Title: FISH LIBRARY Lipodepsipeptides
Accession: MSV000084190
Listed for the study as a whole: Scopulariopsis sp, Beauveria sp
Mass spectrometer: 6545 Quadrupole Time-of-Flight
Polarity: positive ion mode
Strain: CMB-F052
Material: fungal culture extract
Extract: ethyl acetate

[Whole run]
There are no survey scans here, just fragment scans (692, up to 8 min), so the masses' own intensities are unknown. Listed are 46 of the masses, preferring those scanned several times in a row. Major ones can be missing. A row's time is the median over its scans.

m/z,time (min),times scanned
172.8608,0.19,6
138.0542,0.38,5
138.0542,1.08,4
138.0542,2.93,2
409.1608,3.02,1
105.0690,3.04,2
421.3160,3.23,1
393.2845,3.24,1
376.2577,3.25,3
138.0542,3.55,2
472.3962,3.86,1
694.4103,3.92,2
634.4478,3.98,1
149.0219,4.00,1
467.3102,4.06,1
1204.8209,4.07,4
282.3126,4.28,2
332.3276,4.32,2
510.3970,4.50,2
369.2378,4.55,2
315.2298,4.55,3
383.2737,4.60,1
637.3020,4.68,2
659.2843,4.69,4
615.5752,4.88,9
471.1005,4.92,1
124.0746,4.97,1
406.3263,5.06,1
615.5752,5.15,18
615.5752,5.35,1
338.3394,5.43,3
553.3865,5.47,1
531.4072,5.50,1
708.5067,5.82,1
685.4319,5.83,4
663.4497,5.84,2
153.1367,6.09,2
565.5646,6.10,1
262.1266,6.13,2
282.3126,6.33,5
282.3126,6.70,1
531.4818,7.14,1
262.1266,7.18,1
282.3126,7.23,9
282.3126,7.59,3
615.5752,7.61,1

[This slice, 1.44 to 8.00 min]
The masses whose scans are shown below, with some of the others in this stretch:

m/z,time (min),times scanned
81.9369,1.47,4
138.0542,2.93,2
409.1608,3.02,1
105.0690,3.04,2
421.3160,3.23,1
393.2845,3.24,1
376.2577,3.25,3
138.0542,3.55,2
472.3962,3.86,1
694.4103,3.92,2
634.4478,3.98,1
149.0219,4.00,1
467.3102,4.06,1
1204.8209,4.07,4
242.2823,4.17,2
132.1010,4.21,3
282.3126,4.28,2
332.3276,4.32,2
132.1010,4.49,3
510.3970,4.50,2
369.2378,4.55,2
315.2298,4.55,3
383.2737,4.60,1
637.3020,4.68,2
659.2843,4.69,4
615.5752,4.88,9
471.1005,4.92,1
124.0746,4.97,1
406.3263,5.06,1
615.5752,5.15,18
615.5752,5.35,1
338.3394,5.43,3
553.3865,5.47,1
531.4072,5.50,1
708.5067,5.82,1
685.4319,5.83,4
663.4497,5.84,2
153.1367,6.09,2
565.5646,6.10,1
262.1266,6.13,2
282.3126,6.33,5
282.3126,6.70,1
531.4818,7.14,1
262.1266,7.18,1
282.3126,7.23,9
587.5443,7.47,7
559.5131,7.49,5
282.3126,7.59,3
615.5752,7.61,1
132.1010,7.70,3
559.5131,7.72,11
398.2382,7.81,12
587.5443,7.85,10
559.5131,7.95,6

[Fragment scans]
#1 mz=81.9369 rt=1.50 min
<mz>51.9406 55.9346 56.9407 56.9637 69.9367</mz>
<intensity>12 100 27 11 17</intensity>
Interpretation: Likely inorganic or metal-containing ion. Confidence 0.80.

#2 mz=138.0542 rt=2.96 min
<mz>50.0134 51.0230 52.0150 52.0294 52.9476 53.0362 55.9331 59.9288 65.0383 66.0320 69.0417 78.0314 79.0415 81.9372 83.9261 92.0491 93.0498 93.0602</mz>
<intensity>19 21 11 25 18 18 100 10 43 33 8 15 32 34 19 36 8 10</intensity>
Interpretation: The ion is C7H8NO2+. Much of the strong signal is not assigned to this ion.

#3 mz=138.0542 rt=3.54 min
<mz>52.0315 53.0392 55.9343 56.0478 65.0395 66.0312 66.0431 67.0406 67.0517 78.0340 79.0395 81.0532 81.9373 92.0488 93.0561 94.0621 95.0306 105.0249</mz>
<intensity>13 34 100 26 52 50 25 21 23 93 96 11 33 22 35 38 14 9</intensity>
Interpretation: The ion is C7H8NO2+. Confidence 1.00. Likely class: Pyridines and derivatives.
Peak formulas, by exact mass:
53.0392 = C4H5+
56.0478 = C3H6N+
65.0395 = C5H5+
78.0340 = C5H4N+
92.0488 = C6H6N+

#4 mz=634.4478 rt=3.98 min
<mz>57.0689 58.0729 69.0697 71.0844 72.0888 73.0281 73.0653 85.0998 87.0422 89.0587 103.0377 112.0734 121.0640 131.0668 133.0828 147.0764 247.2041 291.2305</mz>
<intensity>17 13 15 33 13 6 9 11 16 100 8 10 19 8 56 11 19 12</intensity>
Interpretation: [M+NH4]+ of C33H60O10; best candidate, uncertain: Nonoxynol-9, CCCCCCCCCc1ccc(OCCOCCOCCOCCOCCOCCOCCOCCOCCO)cc1. Confidence 0.61. Likely class: Phenol ethers.
Peak formulas, by exact mass:
57.0689 = C4H9+
69.0697 = C5H9+
71.0844 = C5H11+
73.0281 = C3H5O2+
73.0653 = C4H9O+
85.0998 = C6H13+
87.0422 = C4H7O2+
89.0587 = C4H9O2+
103.0377 = C4H7O3+
121.0640 = C8H9O+
247.2041 = C17H27O+
291.2305 = C19H31O2+
Possible structures for C33H60O10 [M+NH4]+ (probability):
Nonoxynol-9, CCCCCCCCCc1ccc(OCCOCCOCCOCCOCCOCCOCCOCCOCCO)cc1, p=61%
other, p=39%

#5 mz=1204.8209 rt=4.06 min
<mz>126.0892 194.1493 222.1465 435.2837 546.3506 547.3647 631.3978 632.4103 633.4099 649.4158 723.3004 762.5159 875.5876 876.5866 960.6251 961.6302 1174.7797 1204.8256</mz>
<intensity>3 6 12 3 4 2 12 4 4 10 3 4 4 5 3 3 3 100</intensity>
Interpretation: The ion is C61H110N11O13+. Confidence 0.99. Likely class: Peptidomimetics.
Peak formulas, by exact mass:
194.1493 = C7H20N3O3+
1174.7797 = C59H104N11O13+
1204.8256 = precursor

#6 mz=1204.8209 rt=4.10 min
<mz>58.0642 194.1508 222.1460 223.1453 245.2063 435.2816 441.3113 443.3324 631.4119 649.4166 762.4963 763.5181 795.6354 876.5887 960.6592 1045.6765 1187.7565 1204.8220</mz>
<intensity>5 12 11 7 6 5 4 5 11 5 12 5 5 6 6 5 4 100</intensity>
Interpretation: Likely Leucinostatin B, CCC(=O)CC(O)CC(C)CC(NC(=O)C1CC(C)CN1C(=O)C=CC(C)CC)C(=O)NC(C(=O)NC(C)(C)C(=O)NC(CC(C)C)C(=O)NC(CC(C)C)C(=O)NC(C)(C)C(=O)NC(C)(C)C(=O)NCCC(=O)NC(C)CNC)C(O)C(C)C or a close isomer (C61H109N11O13, [M+H]+). Confidence 0.75.
Peak formulas, by exact mass:
58.0642 = C3H8N+
194.1508 = C7H20N3O3+
245.2063 = C10H25N6O+
1204.8220 = precursor
Possible structures for C61H109N11O13 [M+H]+ (probability):
Leucinostatin B, CCC(=O)CC(O)CC(C)CC(NC(=O)C1CC(C)CN1C(=O)C=CC(C)CC)C(=O)NC(C(=O)NC(C)(C)C(=O)NC(CC(C)C)C(=O)NC(CC(C)C)C(=O)NC(C)(C)C(=O)NC(C)(C)C(=O)NCCC(=O)NC(C)CNC)C(O)C(C)C, p=43%
other, p=57%

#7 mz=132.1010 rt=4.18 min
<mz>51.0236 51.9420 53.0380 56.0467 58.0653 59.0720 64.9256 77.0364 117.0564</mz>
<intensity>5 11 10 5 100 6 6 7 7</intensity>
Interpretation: The ion is C6H14NO2+. This scan alone may not settle the call. Confidence 0.98.
Peak formulas, by exact mass:
51.0236 = C4H3+
53.0380 = C4H5+
58.0653 = C3H8N+
Possible structures (probability):
Alanine betaine, CC(C(=O)[O-])[N+](C)(C)C as [M+H]+, p=30%
(2-methoxy-2-oxoethyl)-trimethylazanium, COC(=O)C[N+](C)(C)C as [M]+, p=6%
Beta-alanine betaine, C[N+](C)(C)CCC(=O)[O-] as [M+H]+, p=4%
(3-hydroxy-2-oxopropyl)-trimethylazanium, C[N+](C)(C)CC(=O)CO as [M]+, p=3%
other, p=57%

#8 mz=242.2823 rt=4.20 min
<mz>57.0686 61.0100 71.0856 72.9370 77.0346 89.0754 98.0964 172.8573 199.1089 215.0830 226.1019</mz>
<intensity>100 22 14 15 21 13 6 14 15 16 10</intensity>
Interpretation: The ion is C16H36N+. Much of the strong signal is not assigned to this ion.

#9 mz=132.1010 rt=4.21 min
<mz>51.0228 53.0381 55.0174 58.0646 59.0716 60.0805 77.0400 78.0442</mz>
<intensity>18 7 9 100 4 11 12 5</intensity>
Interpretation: Likely formula C6H13NO2 ([M+H]+, ion C6H14NO2+). Confidence 0.87.
Peak formulas, by exact mass:
51.0228 = C4H3+
53.0381 = C4H5+
55.0174 = C3H3O+
58.0646 = C3H8N+
60.0805 = C3H10N+

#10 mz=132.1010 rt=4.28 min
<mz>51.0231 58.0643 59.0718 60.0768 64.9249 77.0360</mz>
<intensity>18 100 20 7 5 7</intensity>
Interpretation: [M+H]+ of C6H13NO2; a weak lead is Beta-alanine betaine, C[N+](C)(C)CCC(=O)[O-] or something close to it. Confidence 0.51.
Peak formulas, by exact mass:
51.0231 = C4H3+
58.0643 = C3H8N+

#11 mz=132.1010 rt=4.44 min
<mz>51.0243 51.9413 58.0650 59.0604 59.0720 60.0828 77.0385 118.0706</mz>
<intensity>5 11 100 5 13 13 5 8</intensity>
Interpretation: [M+H]+ of C6H13NO2; a weak lead is Beta-alanine betaine, C[N+](C)(C)CCC(=O)[O-] or something close to it. Confidence 0.52.
Peak formulas, by exact mass:
51.0243 = C4H3+
58.0650 = C3H8N+

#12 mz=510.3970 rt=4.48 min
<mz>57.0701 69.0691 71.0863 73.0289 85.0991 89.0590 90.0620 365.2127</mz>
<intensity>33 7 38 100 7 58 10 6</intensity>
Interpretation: Best ion formula, uncertain: C26H56NO8+. Confidence 0.81.
Peak formulas, by exact mass:
57.0701 = C4H9+
69.0691 = C5H9+
71.0863 = C5H11+
73.0289 = C3H5O2+
85.0991 = C6H13+
89.0590 = C4H9O2+

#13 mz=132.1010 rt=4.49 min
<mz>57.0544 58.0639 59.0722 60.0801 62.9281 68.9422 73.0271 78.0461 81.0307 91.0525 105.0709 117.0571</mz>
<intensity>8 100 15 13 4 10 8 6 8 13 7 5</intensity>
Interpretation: [M+H]+ of C6H13NO2; a weak lead is Beta-alanine betaine, C[N+](C)(C)CCC(=O)[O-] or something close to it. Confidence 0.53.
Peak formulas, by exact mass:
58.0639 = C3H8N+
60.0801 = C3H10N+
73.0271 = C3H5O2+

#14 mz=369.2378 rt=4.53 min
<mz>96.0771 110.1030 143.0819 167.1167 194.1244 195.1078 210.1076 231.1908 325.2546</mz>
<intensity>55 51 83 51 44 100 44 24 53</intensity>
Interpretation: [M+H]+ of C19H32N2O5; best candidate, uncertain: O=C(O)CCCCCCC1C(=O)NC(=O)N1CCC(O)C1CCCCC1. Confidence 0.60.
Peak formulas, by exact mass:
143.0819 = C6H11N2O2+
167.1167 = C9H15N2O+

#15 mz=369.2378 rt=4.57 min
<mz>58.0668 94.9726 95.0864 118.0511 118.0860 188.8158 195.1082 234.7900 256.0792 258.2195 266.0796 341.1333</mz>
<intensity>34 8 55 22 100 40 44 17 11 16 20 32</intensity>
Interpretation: Candidate ion formulas, none certain: C19H33N2O5+, score 0.08. Fragments with one fitting formula: 118.0860 C5H12NO2+, 95.0864 C7H11+, 58.0668 C3H8N+.

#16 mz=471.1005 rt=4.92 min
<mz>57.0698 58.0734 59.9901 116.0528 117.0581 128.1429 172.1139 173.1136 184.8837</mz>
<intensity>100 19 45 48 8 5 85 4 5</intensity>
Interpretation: Likely aluminium adduct ion: AlC17H25O12Na+. Confidence 0.61.

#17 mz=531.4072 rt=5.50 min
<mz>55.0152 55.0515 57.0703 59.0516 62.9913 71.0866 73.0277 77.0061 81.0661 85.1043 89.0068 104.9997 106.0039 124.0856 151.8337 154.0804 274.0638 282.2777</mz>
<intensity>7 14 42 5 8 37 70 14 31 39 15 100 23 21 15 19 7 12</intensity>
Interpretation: Likely formula C30H58O5S ([M+H]+, ion C30H59O5S+). Confidence 0.72.
Peak formulas, by exact mass:
57.0703 = C4H9+
62.9913 = CH3OS+
71.0866 = C5H11+
73.0277 = C3H5O2+
77.0061 = C2H5OS+
89.0068 = C3H5OS+
104.9997 = C3H5O2S+
Possible structures for C30H58O5S [M+H]+ (probability):
Didodecyl 3,3'-sulphinylbispropionate, CCCCCCCCCCCCOC(=O)CC[S+]([O-])CCC(=O)OCCCCCCCCCCCC, p=26%
other, p=74%

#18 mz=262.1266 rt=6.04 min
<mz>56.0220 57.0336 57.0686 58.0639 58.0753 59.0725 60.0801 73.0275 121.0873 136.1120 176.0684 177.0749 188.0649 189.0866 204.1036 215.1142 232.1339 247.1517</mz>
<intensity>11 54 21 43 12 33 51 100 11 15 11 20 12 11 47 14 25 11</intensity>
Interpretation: Best ion formula, uncertain: C11H20NO6+. Confidence 0.58.
Peak formulas, by exact mass:
57.0336 = C3H5O+
57.0686 = C4H9+
58.0639 = C3H8N+
60.0801 = C3H10N+
73.0275 = C3H5O2+
121.0873 = C5H13O3+
136.1120 = C9H14N+
176.0684 = C10H10NO2+
177.0749 = C7H13O5+

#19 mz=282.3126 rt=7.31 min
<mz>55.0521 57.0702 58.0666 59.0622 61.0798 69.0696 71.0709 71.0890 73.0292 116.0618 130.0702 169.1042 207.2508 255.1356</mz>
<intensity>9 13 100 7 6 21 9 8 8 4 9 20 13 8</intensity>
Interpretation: Likely formula C19H39N ([M+H]+, ion C19H40N+). Confidence 0.72.
Peak formulas, by exact mass:
57.0702 = C4H9+
58.0666 = C3H8N+
69.0696 = C5H9+
Possible structures for C19H41NO [M+H-H2O]+ (probability):
3-hexadecoxypropan-1-amine, CCCCCCCCCCCCCCCCOCCCN, p=17%
other, p=83%

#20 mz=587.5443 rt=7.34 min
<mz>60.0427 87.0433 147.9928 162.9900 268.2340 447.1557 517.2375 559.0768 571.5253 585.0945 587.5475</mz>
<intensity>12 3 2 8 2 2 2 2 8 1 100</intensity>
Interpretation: Fragments with one fitting formula: 87.0433 C4H7O2+, 60.0427 C2H6NO+.

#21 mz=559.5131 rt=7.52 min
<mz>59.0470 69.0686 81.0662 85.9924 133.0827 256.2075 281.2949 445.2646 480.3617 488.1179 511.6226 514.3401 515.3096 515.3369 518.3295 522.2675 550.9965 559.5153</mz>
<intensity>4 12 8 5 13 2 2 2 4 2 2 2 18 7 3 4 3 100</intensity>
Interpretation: Fragments with one fitting formula: 69.0686 C5H9+.

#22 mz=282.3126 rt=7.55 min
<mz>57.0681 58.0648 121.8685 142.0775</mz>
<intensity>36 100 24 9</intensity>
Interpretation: Likely formula C19H39N ([M+H]+, ion C19H40N+). Confidence 0.72.
Peak formulas, by exact mass:
57.0681 = C4H9+
58.0648 = C3H8N+

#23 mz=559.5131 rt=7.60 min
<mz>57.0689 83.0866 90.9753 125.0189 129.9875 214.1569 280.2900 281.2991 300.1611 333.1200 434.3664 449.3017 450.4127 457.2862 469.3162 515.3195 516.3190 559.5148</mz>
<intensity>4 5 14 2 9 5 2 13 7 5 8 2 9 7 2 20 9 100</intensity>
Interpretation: Fragments with one fitting formula: 83.0866 C6H11+, 57.0689 C4H9+.

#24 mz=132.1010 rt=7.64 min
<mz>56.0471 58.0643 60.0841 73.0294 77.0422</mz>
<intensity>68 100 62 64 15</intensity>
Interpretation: Likely formula C6H13NO2 ([M+H]+, ion C6H14NO2+). This scan alone may not settle the call. Confidence 0.84.
Peak formulas, by exact mass:
58.0643 = C3H8N+
73.0294 = C3H5O2+
Possible structures for C6H13NO2 [M+H]+ (probability):
Alanine betaine, CC(C(=O)[O-])[N+](C)(C)C, p=11%
other, p=89%

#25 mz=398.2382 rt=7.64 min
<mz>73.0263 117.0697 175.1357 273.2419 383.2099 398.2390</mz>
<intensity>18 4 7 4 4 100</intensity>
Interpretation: Candidate ion formulas, none certain: C17H36NO9+, score 0.13. Fragments with one fitting formula: 73.0263 C3H5O2+.

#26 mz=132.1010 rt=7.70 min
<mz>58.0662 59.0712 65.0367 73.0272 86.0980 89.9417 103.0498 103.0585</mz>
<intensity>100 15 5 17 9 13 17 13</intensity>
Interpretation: The ion is C6H14NO2+. This scan alone may not settle the call. Confidence 0.98.
Peak formulas, by exact mass:
58.0662 = C3H8N+
65.0367 = C5H5+
73.0272 = C3H5O2+
86.0980 = C5H12N+
Possible structures (probability):
(2-hydroxy-3-oxopropyl)-trimethylazanium, C[N+](C)(C)CC(O)C=O as [M]+, p=4%
acetyloxymethyl(trimethyl)azanium, CC(=O)OC[N+](C)(C)C as [M]+, p=4%
Beta-alanine betaine, C[N+](C)(C)CCC(=O)[O-] as [M]+, p=4%
other, p=88%

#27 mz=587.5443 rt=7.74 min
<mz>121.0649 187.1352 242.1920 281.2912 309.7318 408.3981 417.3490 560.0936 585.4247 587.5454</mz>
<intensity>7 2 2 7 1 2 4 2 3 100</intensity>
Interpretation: Candidate ion formulas, none certain: C38H71N2O2+, score 0.11.

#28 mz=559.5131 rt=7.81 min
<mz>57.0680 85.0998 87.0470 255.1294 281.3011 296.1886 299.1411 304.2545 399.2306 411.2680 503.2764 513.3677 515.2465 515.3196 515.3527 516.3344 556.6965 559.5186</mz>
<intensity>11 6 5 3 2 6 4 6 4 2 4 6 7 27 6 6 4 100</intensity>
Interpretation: Fragments with one fitting formula: 85.0998 C6H13+, 57.0680 C4H9+.

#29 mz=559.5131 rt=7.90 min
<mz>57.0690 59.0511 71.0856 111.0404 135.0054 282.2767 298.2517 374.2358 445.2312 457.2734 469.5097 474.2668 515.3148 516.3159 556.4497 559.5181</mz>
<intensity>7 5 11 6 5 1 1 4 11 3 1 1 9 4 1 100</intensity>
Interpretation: Fragments with one fitting formula: 71.0856 C5H11+, 57.0690 C4H9+.

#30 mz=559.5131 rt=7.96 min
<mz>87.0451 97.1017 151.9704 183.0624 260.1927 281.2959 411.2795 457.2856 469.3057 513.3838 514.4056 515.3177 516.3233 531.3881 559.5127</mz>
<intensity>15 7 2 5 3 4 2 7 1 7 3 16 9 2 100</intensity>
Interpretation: Fragments with one fitting formula: 97.1017 C7H13+, 87.0451 C4H7O2+.

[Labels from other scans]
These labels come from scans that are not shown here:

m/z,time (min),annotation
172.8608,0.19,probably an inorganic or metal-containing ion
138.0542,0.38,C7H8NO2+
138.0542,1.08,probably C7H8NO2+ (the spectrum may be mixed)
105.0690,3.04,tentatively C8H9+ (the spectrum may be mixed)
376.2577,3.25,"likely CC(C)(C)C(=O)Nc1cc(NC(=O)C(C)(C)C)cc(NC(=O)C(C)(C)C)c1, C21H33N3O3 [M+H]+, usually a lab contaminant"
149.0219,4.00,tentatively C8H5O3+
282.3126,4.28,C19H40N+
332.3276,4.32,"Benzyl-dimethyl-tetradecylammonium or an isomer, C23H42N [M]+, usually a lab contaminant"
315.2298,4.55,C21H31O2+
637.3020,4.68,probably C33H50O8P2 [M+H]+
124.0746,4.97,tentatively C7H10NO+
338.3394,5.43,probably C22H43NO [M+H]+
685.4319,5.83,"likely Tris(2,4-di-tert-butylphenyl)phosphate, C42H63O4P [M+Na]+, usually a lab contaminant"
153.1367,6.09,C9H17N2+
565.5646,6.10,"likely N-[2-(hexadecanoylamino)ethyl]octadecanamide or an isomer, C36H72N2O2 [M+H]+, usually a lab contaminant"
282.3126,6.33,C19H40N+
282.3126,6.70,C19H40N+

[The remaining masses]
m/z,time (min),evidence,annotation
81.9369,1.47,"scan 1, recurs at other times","probably an inorganic or metal-containing ion (perhaps background, or a peak's tail)"
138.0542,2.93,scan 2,probably C7H8NO2+ (the spectrum may be mixed)
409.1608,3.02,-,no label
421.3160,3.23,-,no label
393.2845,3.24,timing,"probably [M+NH4]+ of the molecule that gives 376.2577 (C21H33N3O3), usually a lab contaminant"
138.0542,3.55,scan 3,C7H8NO2+
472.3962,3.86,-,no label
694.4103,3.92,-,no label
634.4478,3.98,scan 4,"tentatively Nonoxynol-9, C33H60O10 [M+NH4]+, usually a lab contaminant"
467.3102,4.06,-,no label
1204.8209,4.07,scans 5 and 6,"likely Leucinostatin B or an isomer, C61H109N11O13 [M+H]+"
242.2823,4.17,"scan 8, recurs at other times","probably C16H36N+ (the spectrum may be mixed) (perhaps background, or a peak's tail)"
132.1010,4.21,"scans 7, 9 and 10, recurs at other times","tentatively Beta-alanine betaine or an isomer, C6H13NO2 [M+H]+ (perhaps background, or a peak's tail)"
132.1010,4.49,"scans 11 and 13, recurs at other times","tentatively Beta-alanine betaine or an isomer, C6H13NO2 [M+H]+ (perhaps background, or a peak's tail)"
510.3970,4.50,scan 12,tentatively C26H56NO8+
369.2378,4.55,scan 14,"tentatively O=C(O)CCCCCCC1C(=O)NC(=O)N1CCC(O)C1CCCCC1, C19H32N2O5 [M+H]+"
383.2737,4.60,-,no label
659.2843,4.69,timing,probably [M+Na]+ of the molecule that gives 637.3020 (C33H50O8P2)
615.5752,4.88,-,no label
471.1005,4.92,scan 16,probably an aluminium adduct ion
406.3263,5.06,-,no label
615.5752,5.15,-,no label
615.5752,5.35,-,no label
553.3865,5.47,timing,probably [M+Na]+ of the molecule that gives 531.4072 (C30H58O5S)
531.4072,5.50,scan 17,probably C30H58O5S [M+H]+
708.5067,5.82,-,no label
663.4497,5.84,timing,"probably [M+H]+ of the molecule that gives 685.4319 (likely Tris(2,4-di-tert-butylphenyl)phosphate), usually a lab contaminant"
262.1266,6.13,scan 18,tentatively C11H20NO6+
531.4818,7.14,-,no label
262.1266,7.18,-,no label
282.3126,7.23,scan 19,probably C19H39N [M+H]+
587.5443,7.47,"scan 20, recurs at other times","no label (perhaps background, or a peak's tail)"
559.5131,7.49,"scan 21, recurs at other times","no label (perhaps background, or a peak's tail)"
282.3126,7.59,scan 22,probably C19H39N [M+H]+
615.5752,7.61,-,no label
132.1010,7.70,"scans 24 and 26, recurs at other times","probably C6H13NO2 [M+H]+ (perhaps background, or a peak's tail)"
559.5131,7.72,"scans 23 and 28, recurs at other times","no label (perhaps background, or a peak's tail)"
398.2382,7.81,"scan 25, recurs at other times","no label (perhaps background, or a peak's tail)"
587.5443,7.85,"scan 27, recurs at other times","no label (perhaps background, or a peak's tail)"
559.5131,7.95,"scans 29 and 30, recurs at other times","no label (perhaps background, or a peak's tail)"

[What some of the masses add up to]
- At 3.25 min, 2 masses probably come from one molecule, likely CC(C)(C)C(=O)Nc1cc(NC(=O)C(C)(C)C)cc(NC(=O)C(C)(C)C)c1 (C21H33N3O3), usually a lab contaminant: 376.2577 [M+H]+ and 393.2845 [M+NH4]+.
- At 4.68 min, 2 masses probably come from one molecule, C33H50O8P2: 637.3020 [M+H]+ and 659.2843 [M+Na]+.
- At 5.50 min, 2 masses probably come from one molecule, C30H58O5S: 531.4072 [M+H]+ and 553.3865 [M+Na]+.
- At 5.83 min, 2 masses probably come from one molecule, likely Tris(2,4-di-tert-butylphenyl)phosphate (C42H63O4P), usually a lab contaminant: 685.4319 [M+Na]+ and 663.4497 [M+H]+.